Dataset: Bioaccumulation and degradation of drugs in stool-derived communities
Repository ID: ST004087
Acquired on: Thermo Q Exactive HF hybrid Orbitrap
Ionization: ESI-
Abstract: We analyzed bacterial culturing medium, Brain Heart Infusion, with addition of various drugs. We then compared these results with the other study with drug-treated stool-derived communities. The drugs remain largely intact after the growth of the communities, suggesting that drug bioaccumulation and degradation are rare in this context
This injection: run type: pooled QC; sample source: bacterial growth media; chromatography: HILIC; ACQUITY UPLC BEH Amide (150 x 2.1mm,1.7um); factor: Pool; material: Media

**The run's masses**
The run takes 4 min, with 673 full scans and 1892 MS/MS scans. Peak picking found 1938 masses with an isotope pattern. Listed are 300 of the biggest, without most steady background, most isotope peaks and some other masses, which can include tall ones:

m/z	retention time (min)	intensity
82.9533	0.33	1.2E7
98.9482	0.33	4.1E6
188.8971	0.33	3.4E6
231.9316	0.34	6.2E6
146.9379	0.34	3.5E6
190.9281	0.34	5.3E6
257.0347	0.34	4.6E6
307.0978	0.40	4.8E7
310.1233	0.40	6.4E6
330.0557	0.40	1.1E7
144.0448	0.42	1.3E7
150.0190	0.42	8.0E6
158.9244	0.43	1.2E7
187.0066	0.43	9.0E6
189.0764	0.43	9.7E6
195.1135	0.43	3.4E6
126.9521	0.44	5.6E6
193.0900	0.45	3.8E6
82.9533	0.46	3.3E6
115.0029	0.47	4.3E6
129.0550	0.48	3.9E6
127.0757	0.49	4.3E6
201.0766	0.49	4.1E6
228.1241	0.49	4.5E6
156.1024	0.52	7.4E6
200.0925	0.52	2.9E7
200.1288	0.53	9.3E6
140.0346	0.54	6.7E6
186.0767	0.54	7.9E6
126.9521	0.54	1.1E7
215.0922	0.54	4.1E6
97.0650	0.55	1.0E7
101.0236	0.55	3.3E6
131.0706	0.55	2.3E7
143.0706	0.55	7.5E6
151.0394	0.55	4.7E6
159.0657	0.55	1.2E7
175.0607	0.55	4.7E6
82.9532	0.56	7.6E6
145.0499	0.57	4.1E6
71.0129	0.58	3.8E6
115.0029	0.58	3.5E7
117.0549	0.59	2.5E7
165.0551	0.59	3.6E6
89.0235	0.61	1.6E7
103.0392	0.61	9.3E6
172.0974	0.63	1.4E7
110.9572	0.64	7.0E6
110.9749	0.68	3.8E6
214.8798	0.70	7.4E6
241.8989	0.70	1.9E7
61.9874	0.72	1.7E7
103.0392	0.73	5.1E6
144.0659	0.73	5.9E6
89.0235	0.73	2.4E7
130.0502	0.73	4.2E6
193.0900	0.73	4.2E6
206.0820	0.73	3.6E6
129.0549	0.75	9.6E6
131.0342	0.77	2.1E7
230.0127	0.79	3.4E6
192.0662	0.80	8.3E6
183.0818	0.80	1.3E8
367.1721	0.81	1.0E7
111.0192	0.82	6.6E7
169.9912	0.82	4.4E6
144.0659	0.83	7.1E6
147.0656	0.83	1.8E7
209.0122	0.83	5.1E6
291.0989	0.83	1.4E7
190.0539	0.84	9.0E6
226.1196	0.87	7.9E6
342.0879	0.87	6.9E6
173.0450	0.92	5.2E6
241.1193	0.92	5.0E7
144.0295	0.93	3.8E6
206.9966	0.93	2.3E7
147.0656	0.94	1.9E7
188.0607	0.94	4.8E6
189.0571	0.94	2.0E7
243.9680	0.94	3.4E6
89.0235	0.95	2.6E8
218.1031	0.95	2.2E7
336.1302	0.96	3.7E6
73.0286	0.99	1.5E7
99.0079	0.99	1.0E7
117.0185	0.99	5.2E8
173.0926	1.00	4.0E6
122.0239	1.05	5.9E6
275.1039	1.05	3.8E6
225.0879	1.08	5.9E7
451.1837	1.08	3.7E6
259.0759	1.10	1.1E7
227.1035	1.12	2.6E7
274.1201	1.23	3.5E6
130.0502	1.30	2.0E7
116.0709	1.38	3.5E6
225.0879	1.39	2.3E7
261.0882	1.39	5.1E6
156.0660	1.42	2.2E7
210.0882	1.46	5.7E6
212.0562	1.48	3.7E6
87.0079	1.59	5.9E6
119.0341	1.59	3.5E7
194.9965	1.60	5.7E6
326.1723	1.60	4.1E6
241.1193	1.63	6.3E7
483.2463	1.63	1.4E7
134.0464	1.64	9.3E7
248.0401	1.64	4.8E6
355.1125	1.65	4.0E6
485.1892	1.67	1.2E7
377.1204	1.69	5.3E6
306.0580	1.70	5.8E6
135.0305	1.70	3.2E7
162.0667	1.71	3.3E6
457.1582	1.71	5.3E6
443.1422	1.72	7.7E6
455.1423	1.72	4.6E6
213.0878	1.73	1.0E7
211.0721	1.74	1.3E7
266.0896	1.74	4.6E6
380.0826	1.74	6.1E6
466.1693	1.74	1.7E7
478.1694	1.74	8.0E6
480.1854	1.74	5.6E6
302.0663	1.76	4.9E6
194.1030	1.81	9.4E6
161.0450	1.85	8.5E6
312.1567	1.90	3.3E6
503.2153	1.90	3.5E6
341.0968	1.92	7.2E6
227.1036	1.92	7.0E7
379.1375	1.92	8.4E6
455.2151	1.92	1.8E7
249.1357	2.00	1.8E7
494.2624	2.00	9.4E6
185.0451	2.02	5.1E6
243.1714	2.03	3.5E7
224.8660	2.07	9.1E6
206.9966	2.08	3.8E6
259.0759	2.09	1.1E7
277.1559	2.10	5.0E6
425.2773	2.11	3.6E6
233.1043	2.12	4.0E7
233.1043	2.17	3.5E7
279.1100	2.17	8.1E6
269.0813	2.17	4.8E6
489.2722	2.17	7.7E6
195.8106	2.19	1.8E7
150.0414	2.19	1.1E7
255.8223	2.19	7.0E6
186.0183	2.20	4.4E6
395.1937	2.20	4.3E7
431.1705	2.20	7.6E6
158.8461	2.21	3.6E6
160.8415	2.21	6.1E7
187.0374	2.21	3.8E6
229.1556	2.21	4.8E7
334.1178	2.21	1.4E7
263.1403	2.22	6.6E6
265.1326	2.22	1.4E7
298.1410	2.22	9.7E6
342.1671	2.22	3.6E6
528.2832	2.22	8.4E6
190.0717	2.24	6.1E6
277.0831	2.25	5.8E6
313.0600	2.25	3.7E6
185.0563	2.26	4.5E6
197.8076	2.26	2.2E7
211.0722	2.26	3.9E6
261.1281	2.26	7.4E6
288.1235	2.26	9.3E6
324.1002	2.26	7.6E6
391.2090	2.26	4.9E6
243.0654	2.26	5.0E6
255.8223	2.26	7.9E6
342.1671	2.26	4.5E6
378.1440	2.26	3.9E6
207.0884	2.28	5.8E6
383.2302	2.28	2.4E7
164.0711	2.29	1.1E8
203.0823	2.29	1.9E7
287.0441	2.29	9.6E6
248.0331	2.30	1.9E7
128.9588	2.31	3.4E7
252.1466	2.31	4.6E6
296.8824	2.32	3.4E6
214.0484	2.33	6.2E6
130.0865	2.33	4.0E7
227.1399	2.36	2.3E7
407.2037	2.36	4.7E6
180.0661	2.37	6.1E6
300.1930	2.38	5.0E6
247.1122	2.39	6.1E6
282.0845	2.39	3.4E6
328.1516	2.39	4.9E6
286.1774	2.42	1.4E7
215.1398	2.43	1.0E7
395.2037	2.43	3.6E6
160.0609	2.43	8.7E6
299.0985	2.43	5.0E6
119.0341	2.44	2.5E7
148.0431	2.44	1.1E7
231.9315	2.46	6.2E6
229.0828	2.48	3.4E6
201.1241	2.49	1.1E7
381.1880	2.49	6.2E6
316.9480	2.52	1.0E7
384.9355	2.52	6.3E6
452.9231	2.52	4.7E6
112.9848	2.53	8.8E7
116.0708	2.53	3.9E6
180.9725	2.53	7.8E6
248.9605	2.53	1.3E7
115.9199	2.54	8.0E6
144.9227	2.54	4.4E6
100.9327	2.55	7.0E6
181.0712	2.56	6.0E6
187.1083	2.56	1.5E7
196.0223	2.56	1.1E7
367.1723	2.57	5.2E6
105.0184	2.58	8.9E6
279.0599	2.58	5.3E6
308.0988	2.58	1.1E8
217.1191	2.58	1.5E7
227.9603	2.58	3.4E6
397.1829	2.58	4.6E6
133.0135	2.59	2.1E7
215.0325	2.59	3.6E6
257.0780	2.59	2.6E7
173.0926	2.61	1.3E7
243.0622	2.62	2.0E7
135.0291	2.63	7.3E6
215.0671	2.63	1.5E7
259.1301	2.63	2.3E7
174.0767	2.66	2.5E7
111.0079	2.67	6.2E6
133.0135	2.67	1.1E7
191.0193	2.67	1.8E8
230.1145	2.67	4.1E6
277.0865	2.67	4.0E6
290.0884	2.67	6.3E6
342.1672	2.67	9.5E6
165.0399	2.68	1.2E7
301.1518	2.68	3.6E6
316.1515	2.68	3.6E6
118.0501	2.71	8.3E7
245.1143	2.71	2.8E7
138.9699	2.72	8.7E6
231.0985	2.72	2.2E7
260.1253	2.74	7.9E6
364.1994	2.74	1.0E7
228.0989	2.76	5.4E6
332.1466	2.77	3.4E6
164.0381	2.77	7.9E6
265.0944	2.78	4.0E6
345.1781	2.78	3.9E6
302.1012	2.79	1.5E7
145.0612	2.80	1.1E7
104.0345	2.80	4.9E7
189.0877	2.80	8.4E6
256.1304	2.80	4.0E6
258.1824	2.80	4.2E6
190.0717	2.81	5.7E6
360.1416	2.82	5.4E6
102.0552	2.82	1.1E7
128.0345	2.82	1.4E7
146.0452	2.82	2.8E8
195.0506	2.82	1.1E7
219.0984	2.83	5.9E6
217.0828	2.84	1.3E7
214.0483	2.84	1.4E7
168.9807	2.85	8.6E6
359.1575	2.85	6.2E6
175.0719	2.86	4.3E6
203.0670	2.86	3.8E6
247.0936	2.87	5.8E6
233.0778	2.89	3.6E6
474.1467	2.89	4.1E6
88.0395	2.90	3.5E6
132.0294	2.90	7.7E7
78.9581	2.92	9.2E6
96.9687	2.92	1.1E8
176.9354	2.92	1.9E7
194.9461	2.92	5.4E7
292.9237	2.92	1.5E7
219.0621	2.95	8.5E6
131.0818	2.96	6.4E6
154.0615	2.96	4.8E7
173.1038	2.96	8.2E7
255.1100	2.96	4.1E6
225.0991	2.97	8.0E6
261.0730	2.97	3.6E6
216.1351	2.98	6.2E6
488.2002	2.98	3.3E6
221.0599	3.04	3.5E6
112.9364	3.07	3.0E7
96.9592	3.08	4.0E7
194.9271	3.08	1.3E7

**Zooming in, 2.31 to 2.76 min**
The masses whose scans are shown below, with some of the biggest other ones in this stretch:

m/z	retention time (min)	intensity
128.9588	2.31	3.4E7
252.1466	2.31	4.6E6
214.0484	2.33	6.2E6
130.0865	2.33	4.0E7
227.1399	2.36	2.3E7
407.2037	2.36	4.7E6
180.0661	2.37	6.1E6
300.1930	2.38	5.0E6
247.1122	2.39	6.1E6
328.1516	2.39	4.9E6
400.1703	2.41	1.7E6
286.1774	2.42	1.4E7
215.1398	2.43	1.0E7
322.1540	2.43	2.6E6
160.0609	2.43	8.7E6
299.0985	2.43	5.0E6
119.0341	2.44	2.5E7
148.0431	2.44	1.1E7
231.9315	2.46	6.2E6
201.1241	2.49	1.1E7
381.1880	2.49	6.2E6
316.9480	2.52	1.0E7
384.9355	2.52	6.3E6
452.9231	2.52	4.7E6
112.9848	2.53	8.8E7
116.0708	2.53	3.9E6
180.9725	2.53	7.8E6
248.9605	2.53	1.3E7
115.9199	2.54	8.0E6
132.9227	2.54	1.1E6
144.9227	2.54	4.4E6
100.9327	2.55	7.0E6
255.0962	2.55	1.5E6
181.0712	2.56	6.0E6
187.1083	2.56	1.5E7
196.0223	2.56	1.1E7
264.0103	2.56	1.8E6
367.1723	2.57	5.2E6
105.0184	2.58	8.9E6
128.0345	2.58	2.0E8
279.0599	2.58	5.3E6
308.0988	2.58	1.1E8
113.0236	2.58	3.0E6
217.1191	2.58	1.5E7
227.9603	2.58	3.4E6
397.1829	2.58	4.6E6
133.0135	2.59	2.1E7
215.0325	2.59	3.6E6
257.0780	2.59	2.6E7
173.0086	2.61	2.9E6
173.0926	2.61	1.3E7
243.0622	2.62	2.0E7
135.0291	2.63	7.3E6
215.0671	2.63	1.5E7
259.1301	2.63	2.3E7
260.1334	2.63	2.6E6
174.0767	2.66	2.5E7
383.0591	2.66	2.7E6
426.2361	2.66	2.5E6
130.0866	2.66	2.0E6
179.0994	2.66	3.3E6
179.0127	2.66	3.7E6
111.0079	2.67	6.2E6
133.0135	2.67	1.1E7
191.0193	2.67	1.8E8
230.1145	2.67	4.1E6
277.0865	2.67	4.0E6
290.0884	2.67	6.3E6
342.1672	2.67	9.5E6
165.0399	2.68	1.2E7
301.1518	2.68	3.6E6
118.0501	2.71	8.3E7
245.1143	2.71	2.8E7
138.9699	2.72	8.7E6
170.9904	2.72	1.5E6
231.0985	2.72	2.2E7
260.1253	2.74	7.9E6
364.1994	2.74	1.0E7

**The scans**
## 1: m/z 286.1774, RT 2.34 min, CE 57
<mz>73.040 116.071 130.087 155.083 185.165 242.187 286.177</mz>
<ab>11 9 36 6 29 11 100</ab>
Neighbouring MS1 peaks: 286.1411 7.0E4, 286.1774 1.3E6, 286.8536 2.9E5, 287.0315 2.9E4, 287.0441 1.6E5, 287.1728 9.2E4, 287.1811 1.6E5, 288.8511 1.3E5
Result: Ion C13H24N3O4-, likely [M-H]- of C13H25N3O4; structure open.
Fragment ions:
  73.040 = C2H5N2O-
  116.071 = C5H10NO2- loss of C8H14N2O2
  130.087 = C6H12NO2- loss of C7H12N2O2
  155.083 = C7H11N2O2- loss of C6H13NO2
  185.165 = C10H21N2O- loss of C3H3NO3
  242.187 = C12H24N3O2- loss of CO2
  286.177 = precursor
Chance of each structure for C13H25N3O4 [M-H]-:
  0.05 Gly-Val-Leu, CC(C)CC(NC(=O)C(NC(=O)CN)C(C)C)C(=O)O
  0.05 Gly-Val-Ile, CCC(C)C(NC(=O)C(NC(=O)CN)C(C)C)C(=O)O
  0.90 something else

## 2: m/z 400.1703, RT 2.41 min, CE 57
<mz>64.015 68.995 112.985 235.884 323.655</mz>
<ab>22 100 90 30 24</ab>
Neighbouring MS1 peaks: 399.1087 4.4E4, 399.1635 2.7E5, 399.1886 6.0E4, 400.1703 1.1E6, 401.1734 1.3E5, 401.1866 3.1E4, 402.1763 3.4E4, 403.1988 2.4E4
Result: Elutes with scan 1, and the two masses fit one molecule, C13H25N3O4, as [M-H]- there and [M+CF3COO]- here. So this ion is probably C15H25F3N3O6-.
Fragment ions:
  68.995 = CF3-
  112.985 = C2F3O2-

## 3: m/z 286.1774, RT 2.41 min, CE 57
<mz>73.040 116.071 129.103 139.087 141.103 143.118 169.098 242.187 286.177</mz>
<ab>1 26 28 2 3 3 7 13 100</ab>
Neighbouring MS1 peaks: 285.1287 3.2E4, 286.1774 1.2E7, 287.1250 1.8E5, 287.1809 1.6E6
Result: Composition C13H24N3O4-; not identified further. Class: Polypeptides. Possibly formed in the source.
Fragment ions:
  116.071 = C5H10NO2- loss of C8H14N2O2
  129.103 = C6H13N2O- loss of C7H11NO3
  139.087 = C7H11N2O- loss of C6H13NO3
  141.103 = C7H13N2O- loss of C6H11NO3
  143.118 = C7H15N2O- loss of C6H9NO3
  169.098 = C8H13N2O2- loss of C5H11NO2
  242.187 = C12H24N3O2- loss of CO2
  286.177 = precursor

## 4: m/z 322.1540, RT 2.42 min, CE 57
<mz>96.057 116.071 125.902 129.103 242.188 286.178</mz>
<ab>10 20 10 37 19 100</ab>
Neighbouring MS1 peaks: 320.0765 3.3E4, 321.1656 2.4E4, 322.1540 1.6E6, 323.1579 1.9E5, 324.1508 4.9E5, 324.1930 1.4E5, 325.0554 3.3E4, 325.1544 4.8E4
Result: Comes out with scan 1, and together they fit one molecule, C13H25N3O4, as [M-H]- there and [M+Cl]- here. That would make the ion C13H25ClN3O4-.
Fragment ions:
  96.057 = C4H6N3-
  116.071 = C5H10NO2-
  129.103 = C6H13N2O- loss of C7H12ClNO3
  242.188 = C12H24N3O2- loss of CHClO2
  286.178 = C13H24N3O4- loss of HCl
Chance of each structure for C13H25N3O4 [M+Cl]-:
  0.11 Ile-Gly-Val, CCC(C)C(N)C(=O)NCC(=O)NC(C(=O)O)C(C)C
  0.10 Leu-Gly-Val, CC(C)CC(N)C(=O)NCC(=O)NC(C(=O)O)C(C)C
  0.79 something else

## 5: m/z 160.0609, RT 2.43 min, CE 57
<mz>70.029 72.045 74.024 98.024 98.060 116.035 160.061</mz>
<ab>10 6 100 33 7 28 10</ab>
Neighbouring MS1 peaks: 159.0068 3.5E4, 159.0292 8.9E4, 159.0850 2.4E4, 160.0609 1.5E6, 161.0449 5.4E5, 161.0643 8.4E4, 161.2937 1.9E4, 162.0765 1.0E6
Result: [M-H]- of C6H11NO4; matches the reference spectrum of OC(C)C(NC(C)=O)C(=O)O.
Fragment ions:
  70.029 = C3H4NO- loss of C3H6O3
  72.045 = C3H6NO- loss of C3H4O3
  74.024 = C2H4NO2- glycinate
  98.024 = C4H4NO2- loss of C2H6O2
  116.035 = C4H6NO3- loss of C2H4O
  160.061 = precursor

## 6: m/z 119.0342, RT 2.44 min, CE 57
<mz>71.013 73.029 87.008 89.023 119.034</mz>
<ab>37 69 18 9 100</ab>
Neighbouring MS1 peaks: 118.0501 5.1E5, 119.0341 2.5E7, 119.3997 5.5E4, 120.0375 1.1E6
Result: Composition C4H7O4-; not identified further.
Fragment ions:
  71.013 = C3H3O2- loss of CH4O2
  73.029 = C3H5O2- loss of CH2O2
  87.008 = C3H3O3- loss of CH4O
  89.023 = C3H5O3- loss of CH2O
  119.034 = precursor

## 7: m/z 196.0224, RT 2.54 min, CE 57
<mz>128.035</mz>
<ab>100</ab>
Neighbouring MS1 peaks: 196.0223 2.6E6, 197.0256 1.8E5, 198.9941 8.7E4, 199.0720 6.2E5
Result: Ion C6H7NNaO5-, likely [M-H+HCOONa]- of C5H7NO3; structure open. This ion alone may not settle the call.
Fragment ions:
  128.035 = C5H6NO3- loss of CHNaO2

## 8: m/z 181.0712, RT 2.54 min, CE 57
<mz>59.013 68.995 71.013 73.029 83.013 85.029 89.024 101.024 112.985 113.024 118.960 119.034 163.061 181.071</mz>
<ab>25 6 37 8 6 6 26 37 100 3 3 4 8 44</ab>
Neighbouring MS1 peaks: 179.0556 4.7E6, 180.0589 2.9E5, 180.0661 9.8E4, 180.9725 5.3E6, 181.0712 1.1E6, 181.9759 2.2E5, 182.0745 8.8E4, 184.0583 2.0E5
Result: [M-H]- of C6H14O6; probably Mannitol, OCC(O)C(O)C(O)C(O)CO or a near isomer. Class: Organooxygen compounds. The spectrum may be mixed.
Fragment ions:
  59.013 = C2H3O2- loss of C4H10O4
  71.013 = C3H3O2-
  73.029 = C3H5O2- loss of C3H8O4
  83.013 = C4H3O2-
  85.029 = C4H5O2-
  89.024 = C3H5O3- loss of C3H8O3
  101.024 = C4H5O3-
  119.034 = C4H7O4- loss of C2H6O2
  163.061 = C6H11O5- loss of H2O
  181.071 = precursor

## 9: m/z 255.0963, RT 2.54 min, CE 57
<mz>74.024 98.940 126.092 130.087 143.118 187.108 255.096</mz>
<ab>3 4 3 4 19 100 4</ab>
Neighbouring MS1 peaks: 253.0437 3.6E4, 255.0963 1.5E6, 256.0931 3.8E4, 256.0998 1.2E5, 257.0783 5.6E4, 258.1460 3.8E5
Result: Ion C9H16N2NaO5-, likely [M-H+HCOONa]- of C8H16N2O3; structure open. Class: Carboxylic acids and derivatives. This ion alone may not settle the call.
Fragment ions:
  130.087 = C6H12NO2- loss of C3H4NNaO3
  143.118 = C7H15N2O- loss of C2HNaO4
  187.108 = C8H15N2O3- loss of CHNaO2
  255.096 = precursor

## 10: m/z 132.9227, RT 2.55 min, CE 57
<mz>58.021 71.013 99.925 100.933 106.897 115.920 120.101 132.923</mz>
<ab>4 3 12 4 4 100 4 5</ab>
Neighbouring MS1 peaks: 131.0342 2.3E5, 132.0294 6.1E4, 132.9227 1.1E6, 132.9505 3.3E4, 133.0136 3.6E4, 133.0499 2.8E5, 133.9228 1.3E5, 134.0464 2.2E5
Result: Likely inorganic or metal-containing ion.

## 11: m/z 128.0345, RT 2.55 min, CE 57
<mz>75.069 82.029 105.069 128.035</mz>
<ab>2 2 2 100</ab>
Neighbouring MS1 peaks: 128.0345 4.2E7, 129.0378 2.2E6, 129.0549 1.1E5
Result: Comes out with scan 7, and together they fit one molecule, C5H7NO3, as [M-H+HCOONa]- there and [M-H]- here. So this ion is probably C5H6NO3-.

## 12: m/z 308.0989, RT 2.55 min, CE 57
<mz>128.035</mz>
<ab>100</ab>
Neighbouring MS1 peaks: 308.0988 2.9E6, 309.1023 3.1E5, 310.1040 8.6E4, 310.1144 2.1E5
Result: Tentative composition C11H18NO9-. This scan alone may not settle the call.
Fragment ions:
  128.035 = C5H6NO3- loss of C6H12O6
Chance of each structure for C11H19NO9 [M-H]-:
  0.29 NC(CCC(=O)OC1OC(CO)C(O)C(O)C1O)C(=O)O
  0.71 something else

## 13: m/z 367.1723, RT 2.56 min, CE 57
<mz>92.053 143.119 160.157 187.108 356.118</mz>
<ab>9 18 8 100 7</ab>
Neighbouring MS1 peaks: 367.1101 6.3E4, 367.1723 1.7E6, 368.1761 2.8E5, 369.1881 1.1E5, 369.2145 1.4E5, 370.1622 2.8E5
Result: Precursor loses C6H12O6 to 187.108. No formula scored well. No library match.

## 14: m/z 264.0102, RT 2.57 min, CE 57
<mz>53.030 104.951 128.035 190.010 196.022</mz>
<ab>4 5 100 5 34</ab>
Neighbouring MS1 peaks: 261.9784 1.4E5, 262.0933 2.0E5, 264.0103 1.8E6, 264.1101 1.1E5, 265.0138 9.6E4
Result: Tentative formulas, best first: C8H11NO5PS- 0.54. If right, neutral C8H12NO5PS, [M-H]-. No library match.

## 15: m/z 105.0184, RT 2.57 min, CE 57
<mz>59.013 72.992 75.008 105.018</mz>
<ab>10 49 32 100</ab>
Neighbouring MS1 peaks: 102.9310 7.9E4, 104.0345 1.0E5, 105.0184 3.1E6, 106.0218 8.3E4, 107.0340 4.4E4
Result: Tentative composition C3H5O4-.
Fragment ions:
  59.013 = C2H3O2- loss of CH2O2
  72.992 = C2HO3- loss of CH4O
  75.008 = C2H3O3- loss of CH2O
  105.018 = precursor

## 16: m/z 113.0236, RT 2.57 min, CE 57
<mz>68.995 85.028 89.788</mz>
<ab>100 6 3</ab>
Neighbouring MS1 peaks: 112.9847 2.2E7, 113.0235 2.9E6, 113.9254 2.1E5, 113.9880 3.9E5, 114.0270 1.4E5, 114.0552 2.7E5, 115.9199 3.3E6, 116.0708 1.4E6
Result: Composition C5H5O3-; not identified further. Possibly formed in the source. Much of the strong signal is not assigned to this ion. The spectrum may be mixed.

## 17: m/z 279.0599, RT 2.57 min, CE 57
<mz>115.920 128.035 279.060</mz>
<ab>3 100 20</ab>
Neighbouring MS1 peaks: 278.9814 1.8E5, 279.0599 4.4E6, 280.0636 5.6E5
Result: Elutes with scan 7, and together they fit one molecule, C5H7NO3, as [M-H+HCOONa]- there and [2M+Na-2H]- here. From this scan alone: [M+Na-2H]- of C10H14N2O6; a weak lead is PyroGlu-Glu, O=C(O)CCC(NC(=O)C1CCC(=O)N1)C(=O)O or something close to it. This ion alone may not settle the call.
Fragment ions:
  128.035 = C5H6NO3- loss of C5H6NNaO3
  279.060 = precursor

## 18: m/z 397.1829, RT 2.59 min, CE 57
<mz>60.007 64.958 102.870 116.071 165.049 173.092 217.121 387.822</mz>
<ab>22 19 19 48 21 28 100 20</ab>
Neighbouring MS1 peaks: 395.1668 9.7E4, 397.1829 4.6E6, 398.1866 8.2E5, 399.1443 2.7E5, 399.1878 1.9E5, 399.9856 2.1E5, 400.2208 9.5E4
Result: Precursor loses C6H12O6 to 217.121. Tentative formulas, best first: C15H29N2O10- 0.35. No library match.

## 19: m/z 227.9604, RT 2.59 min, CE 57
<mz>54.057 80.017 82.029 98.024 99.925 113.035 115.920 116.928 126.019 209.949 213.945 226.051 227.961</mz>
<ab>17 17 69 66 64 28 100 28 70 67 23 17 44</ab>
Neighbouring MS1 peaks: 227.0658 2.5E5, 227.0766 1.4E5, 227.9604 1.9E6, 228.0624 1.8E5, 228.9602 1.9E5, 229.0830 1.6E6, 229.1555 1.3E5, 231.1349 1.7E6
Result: Likely inorganic or metal-containing ion.

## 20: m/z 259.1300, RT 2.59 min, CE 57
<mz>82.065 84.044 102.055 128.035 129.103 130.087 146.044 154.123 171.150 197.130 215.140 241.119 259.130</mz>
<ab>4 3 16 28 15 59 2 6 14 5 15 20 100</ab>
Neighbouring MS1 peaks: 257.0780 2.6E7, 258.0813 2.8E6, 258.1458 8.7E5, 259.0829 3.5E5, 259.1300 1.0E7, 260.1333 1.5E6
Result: [M-H]- of C11H20N2O5; a weak lead is Leu-Glu, CC(C)CC(N)C(=O)NC(CCC(=O)O)C(=O)O or something close to it. Class: Carboxylic acids and derivatives.
Fragment ions:
  82.065 = C5H8N- loss of C6H11NO5
  84.044 = C4H6NO- loss of C7H13NO4
  102.055 = C4H8NO2- loss of C7H11NO3
  128.035 = C5H6NO3- loss of C6H13NO2
  129.103 = C6H13N2O- loss of C5H6O4
  130.087 = C6H12NO2- loss of C5H7NO3
  154.123 = C9H16NO- loss of C2H3NO4
  171.150 = C9H19N2O- loss of C2O4
  197.130 = C10H17N2O2- loss of CH2O3
  215.140 = C10H19N2O3- loss of CO2
  241.119 = C11H17N2O4- loss of H2O
  259.130 = precursor
Chance of each structure for C11H20N2O5 [M-H]-:
  0.10 Leu-Glu, CC(C)CC(N)C(=O)NC(CCC(=O)O)C(=O)O
  0.07 Isoleucylglutamate, CCC(C)C(N)C(=O)NC(CCC(=O)O)C(=O)O
  0.83 something else

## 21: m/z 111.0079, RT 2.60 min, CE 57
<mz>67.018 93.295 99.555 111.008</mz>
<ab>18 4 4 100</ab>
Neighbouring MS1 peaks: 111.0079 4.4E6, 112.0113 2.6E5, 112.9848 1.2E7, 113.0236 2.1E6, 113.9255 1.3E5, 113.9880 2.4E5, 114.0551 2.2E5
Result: Ion C5H3O3-, likely [M-H]- of C5H4O3; structure open. This scan alone may not settle the call.
Fragment ions:
  67.018 = C4H3O- loss of CO2
  111.008 = precursor
Chance of each structure for C5H4O3 [M-H]-:
  0.08 Citraconic anhydride, CC1=CC(=O)OC1=O
  0.05 2-Furoic acid, O=C(O)c1ccco1
  0.04 4-hydroxy-5-methylidenefuran-2-one, C=C1OC(=O)C=C1O
  0.03 3-Furoic acid, O=C(O)c1ccoc1
  0.80 something else

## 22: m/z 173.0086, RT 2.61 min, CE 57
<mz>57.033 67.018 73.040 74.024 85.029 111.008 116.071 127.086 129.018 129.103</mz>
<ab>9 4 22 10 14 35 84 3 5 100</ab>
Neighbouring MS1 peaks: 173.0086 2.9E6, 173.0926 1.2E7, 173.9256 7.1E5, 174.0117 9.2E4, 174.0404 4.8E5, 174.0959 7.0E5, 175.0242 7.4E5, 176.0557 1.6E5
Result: Ion C6H5O6-, likely [M-H]- of C6H6O6; structure open. Much of the strong signal is not assigned to this ion. The spectrum may be mixed.

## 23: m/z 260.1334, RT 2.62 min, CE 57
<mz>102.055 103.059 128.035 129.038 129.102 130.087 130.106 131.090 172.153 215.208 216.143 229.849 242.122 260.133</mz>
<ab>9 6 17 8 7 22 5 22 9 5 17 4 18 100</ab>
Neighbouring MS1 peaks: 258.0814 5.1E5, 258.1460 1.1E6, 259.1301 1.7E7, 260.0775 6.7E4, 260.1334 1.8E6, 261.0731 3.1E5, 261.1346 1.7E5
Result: Composition C11H19N2O5-; not identified further. What was isolated is the M+1 isotope of that ion.

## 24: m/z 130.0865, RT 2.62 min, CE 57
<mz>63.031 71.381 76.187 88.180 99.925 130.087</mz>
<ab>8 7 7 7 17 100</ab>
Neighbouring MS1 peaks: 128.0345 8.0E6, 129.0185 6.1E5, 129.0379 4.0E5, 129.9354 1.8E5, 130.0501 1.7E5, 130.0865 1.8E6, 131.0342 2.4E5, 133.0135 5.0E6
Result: Tentative composition C6H12NO2-. This scan alone may not settle the call.

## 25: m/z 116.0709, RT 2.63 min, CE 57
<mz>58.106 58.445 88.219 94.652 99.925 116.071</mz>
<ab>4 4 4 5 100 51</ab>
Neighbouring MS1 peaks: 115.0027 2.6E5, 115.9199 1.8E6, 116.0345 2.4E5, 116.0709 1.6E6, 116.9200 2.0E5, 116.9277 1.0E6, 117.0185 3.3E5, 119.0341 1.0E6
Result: Composition C5H10NO2-; not identified further. This scan alone may not settle the call. The spectrum may be mixed.

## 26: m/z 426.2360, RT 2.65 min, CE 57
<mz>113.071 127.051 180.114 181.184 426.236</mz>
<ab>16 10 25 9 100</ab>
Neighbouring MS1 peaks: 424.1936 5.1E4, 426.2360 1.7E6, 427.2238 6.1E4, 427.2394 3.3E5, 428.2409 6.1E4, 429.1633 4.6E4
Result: Tentative composition C19H32N5O6-.
Fragment ions:
  113.071 = C5H9N2O-
  127.051 = C5H7N2O2-
  180.114 = C9H14N3O-
  426.236 = precursor

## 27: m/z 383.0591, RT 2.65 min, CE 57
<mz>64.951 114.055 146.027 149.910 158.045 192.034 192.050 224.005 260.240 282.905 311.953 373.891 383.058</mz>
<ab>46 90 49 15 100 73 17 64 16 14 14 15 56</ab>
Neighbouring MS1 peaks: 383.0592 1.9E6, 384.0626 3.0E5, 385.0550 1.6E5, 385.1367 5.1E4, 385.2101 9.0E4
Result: Tentative composition C12H19N2O8S2-. Class: Carboxylic acids and derivatives.
Fragment ions:
  64.951 = HS2-
  114.055 = C5H8NO2-
  146.027 = C5H8NO2S-
  158.045 = C6H8NO4-
  192.034 = C6H10NO4S- loss of C6H9NO4S
  224.005 = C6H10NO4S2- loss of C6H9NO4
  383.058 = precursor

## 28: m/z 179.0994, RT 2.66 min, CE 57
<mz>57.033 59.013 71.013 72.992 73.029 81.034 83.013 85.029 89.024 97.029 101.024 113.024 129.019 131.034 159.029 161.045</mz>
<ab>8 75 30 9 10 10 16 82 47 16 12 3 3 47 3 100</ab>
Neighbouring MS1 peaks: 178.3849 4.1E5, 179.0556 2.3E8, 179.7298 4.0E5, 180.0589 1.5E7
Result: No formula scored well. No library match. The spectrum may be mixed.

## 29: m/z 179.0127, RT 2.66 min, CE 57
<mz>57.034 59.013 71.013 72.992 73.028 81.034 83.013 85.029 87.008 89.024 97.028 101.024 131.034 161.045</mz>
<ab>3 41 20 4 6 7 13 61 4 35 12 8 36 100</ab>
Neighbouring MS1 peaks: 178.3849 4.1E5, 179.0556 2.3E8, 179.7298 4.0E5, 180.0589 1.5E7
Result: No formula scored well. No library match. The spectrum may be mixed.

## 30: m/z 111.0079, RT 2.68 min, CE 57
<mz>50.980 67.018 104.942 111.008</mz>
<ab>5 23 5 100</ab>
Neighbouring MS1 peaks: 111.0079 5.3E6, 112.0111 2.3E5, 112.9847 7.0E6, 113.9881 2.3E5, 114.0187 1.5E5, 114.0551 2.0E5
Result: Ion C5H3O3-, likely [M-H]- of C5H4O3; structure open.
Fragment ions:
  67.018 = C4H3O- loss of CO2
  111.008 = precursor
Chance of each structure for C5H4O3 [M-H]-:
  0.07 3-Furoic acid, O=C(O)c1ccoc1
  0.05 5-oxo-2H-furan-3-carbaldehyde, O=CC1=CC(=O)OC1
  0.88 something else

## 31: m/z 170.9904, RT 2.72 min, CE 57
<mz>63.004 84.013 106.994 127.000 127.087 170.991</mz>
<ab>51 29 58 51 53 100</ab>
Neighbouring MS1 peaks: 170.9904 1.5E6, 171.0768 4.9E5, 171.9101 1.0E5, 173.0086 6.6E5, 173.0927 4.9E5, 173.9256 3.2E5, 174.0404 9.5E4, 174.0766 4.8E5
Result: Ion C4H2F3O4-, likely [M-H]- of C4H3F3O4; structure open. Class: Carboxylic acids and derivatives. This scan alone may not settle the call.
Fragment ions:
  63.004 = C2HF2- loss of C2HFO4
  106.994 = C3HF2O2- loss of CHFO2
  127.000 = C3H2F3O2- loss of CO2
  170.991 = precursor
Chance of each structure for C4H3F3O4 [M-H]-:
  0.18 2-(trifluoromethyl)propanedioic acid, O=C(O)C(C(=O)O)C(F)(F)F
  0.12 2,2,3-trifluorobutanedioic acid, O=C(O)C(F)C(F)(F)C(=O)O
  0.70 something else

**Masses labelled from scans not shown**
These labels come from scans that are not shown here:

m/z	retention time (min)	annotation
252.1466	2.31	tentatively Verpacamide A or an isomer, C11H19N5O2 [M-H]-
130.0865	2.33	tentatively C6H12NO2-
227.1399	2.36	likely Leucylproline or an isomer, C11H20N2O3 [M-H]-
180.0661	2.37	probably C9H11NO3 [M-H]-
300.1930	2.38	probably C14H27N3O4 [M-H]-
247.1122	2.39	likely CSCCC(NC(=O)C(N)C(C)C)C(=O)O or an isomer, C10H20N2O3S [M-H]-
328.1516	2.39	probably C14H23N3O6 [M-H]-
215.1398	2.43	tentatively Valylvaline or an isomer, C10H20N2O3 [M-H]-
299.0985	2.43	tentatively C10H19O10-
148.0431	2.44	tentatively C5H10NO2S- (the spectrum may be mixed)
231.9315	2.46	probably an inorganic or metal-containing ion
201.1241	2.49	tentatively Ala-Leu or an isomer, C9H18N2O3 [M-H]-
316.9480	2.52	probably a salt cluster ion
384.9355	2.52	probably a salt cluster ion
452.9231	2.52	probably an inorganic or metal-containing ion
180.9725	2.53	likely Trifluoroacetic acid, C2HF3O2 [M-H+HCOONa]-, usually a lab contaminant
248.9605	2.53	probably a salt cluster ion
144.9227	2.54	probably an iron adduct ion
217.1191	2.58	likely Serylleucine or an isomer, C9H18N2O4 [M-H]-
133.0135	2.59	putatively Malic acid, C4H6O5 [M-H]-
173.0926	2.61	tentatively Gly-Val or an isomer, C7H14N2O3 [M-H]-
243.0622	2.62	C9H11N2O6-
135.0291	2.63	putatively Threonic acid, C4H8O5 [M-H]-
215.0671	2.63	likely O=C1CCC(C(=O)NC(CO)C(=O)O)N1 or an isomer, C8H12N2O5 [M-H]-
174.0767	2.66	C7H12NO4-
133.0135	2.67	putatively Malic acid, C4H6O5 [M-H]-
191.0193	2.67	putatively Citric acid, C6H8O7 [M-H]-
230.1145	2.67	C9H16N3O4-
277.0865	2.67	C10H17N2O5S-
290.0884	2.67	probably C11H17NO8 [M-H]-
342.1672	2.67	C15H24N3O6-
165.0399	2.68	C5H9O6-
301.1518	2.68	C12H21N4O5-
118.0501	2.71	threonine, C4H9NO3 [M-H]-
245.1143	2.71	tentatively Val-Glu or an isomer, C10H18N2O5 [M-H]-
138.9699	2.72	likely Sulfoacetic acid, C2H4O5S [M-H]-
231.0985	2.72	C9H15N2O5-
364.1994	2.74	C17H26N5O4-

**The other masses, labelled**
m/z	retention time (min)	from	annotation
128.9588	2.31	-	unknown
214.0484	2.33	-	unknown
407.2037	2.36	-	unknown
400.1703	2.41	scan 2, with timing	probably [M+CF3COO]- of the molecule that gives 286.1774 (C13H25N3O4)
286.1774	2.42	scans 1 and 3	probably C13H25N3O4 [M-H]-
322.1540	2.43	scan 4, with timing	probably [M+Cl]- of the molecule that gives 286.1774 (C13H25N3O4)
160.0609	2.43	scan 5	putatively CC(=O)NC(C(=O)O)C(C)O, C6H11NO4 [M-H]-
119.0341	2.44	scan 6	C4H7O4-
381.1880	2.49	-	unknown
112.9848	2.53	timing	probably [M-H]- of the molecule that gives 180.9725 (likely Trifluoroacetic acid), usually a lab contaminant
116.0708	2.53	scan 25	probably C5H10NO2- (the spectrum may be mixed)
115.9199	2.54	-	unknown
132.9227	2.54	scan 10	probably an inorganic or metal-containing ion
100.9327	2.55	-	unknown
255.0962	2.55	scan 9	probably C8H16N2O3 [M-H+HCOONa]-
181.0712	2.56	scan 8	likely Mannitol or an isomer, C6H14O6 [M-H]- (the spectrum may be mixed)
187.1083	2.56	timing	probably [M-H]- of the molecule that gives 255.0962 (C8H16N2O3)
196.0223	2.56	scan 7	probably C5H7NO3 [M-H+HCOONa]-
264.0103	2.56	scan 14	unknown
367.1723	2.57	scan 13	unknown
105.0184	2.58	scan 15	tentatively C3H5O4-
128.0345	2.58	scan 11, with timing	probably [M-H]- of the molecule that gives 196.0223 (C5H7NO3)
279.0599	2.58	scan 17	tentatively PyroGlu-Glu or an isomer, C10H14N2O6 [M+Na-2H]-
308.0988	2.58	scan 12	tentatively C11H18NO9-
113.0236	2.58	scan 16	probably C5H5O3- (the spectrum may be mixed)
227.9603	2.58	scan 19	probably an inorganic or metal-containing ion
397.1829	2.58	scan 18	unknown
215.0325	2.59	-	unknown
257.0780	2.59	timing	probably [M-H]- of the molecule that gives 279.0599 (tentatively PyroGlu-Glu or an isomer)
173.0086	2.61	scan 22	probably C6H6O6 [M-H]- (the spectrum may be mixed)
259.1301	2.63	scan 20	tentatively Leu-Glu or an isomer, C11H20N2O5 [M-H]-
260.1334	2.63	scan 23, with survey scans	probably an isotope peak of 259.1301
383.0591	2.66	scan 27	tentatively C12H19N2O8S2-
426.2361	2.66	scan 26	tentatively C19H32N5O6-
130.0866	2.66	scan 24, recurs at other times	tentatively C6H12NO2- (perhaps background, or a peak's tail)
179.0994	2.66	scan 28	unknown
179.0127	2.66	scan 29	unknown
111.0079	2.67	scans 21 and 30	probably C5H4O3 [M-H]-
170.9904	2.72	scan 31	probably C4H3F3O4 [M-H]-
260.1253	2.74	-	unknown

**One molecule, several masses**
- At 2.42 min, 3 masses probably come from one molecule, C13H25N3O4: 286.1774 [M-H]-, 322.1540 [M+Cl]- and 400.1703 [M+CF3COO]-.
- At 2.53 min, 2 masses probably come from one molecule, likely Trifluoroacetic acid (C2HF3O2), usually a lab contaminant: 180.9725 [M-H+HCOONa]- and 112.9848 [M-H]-.
- At 2.55 min, 2 masses probably come from one molecule, C8H16N2O3: 255.0962 [M-H+HCOONa]- and 187.1083 [M-H]-.
- At 2.56 min, 2 masses probably come from one molecule, C5H7NO3: 196.0223 [M-H+HCOONa]- and 128.0345 [M-H]-.
- At 2.58 min, 2 masses probably come from one molecule, tentatively PyroGlu-Glu or an isomer (C10H14N2O6): 279.0599 [M+Na-2H]- and 257.0780 [M-H]-.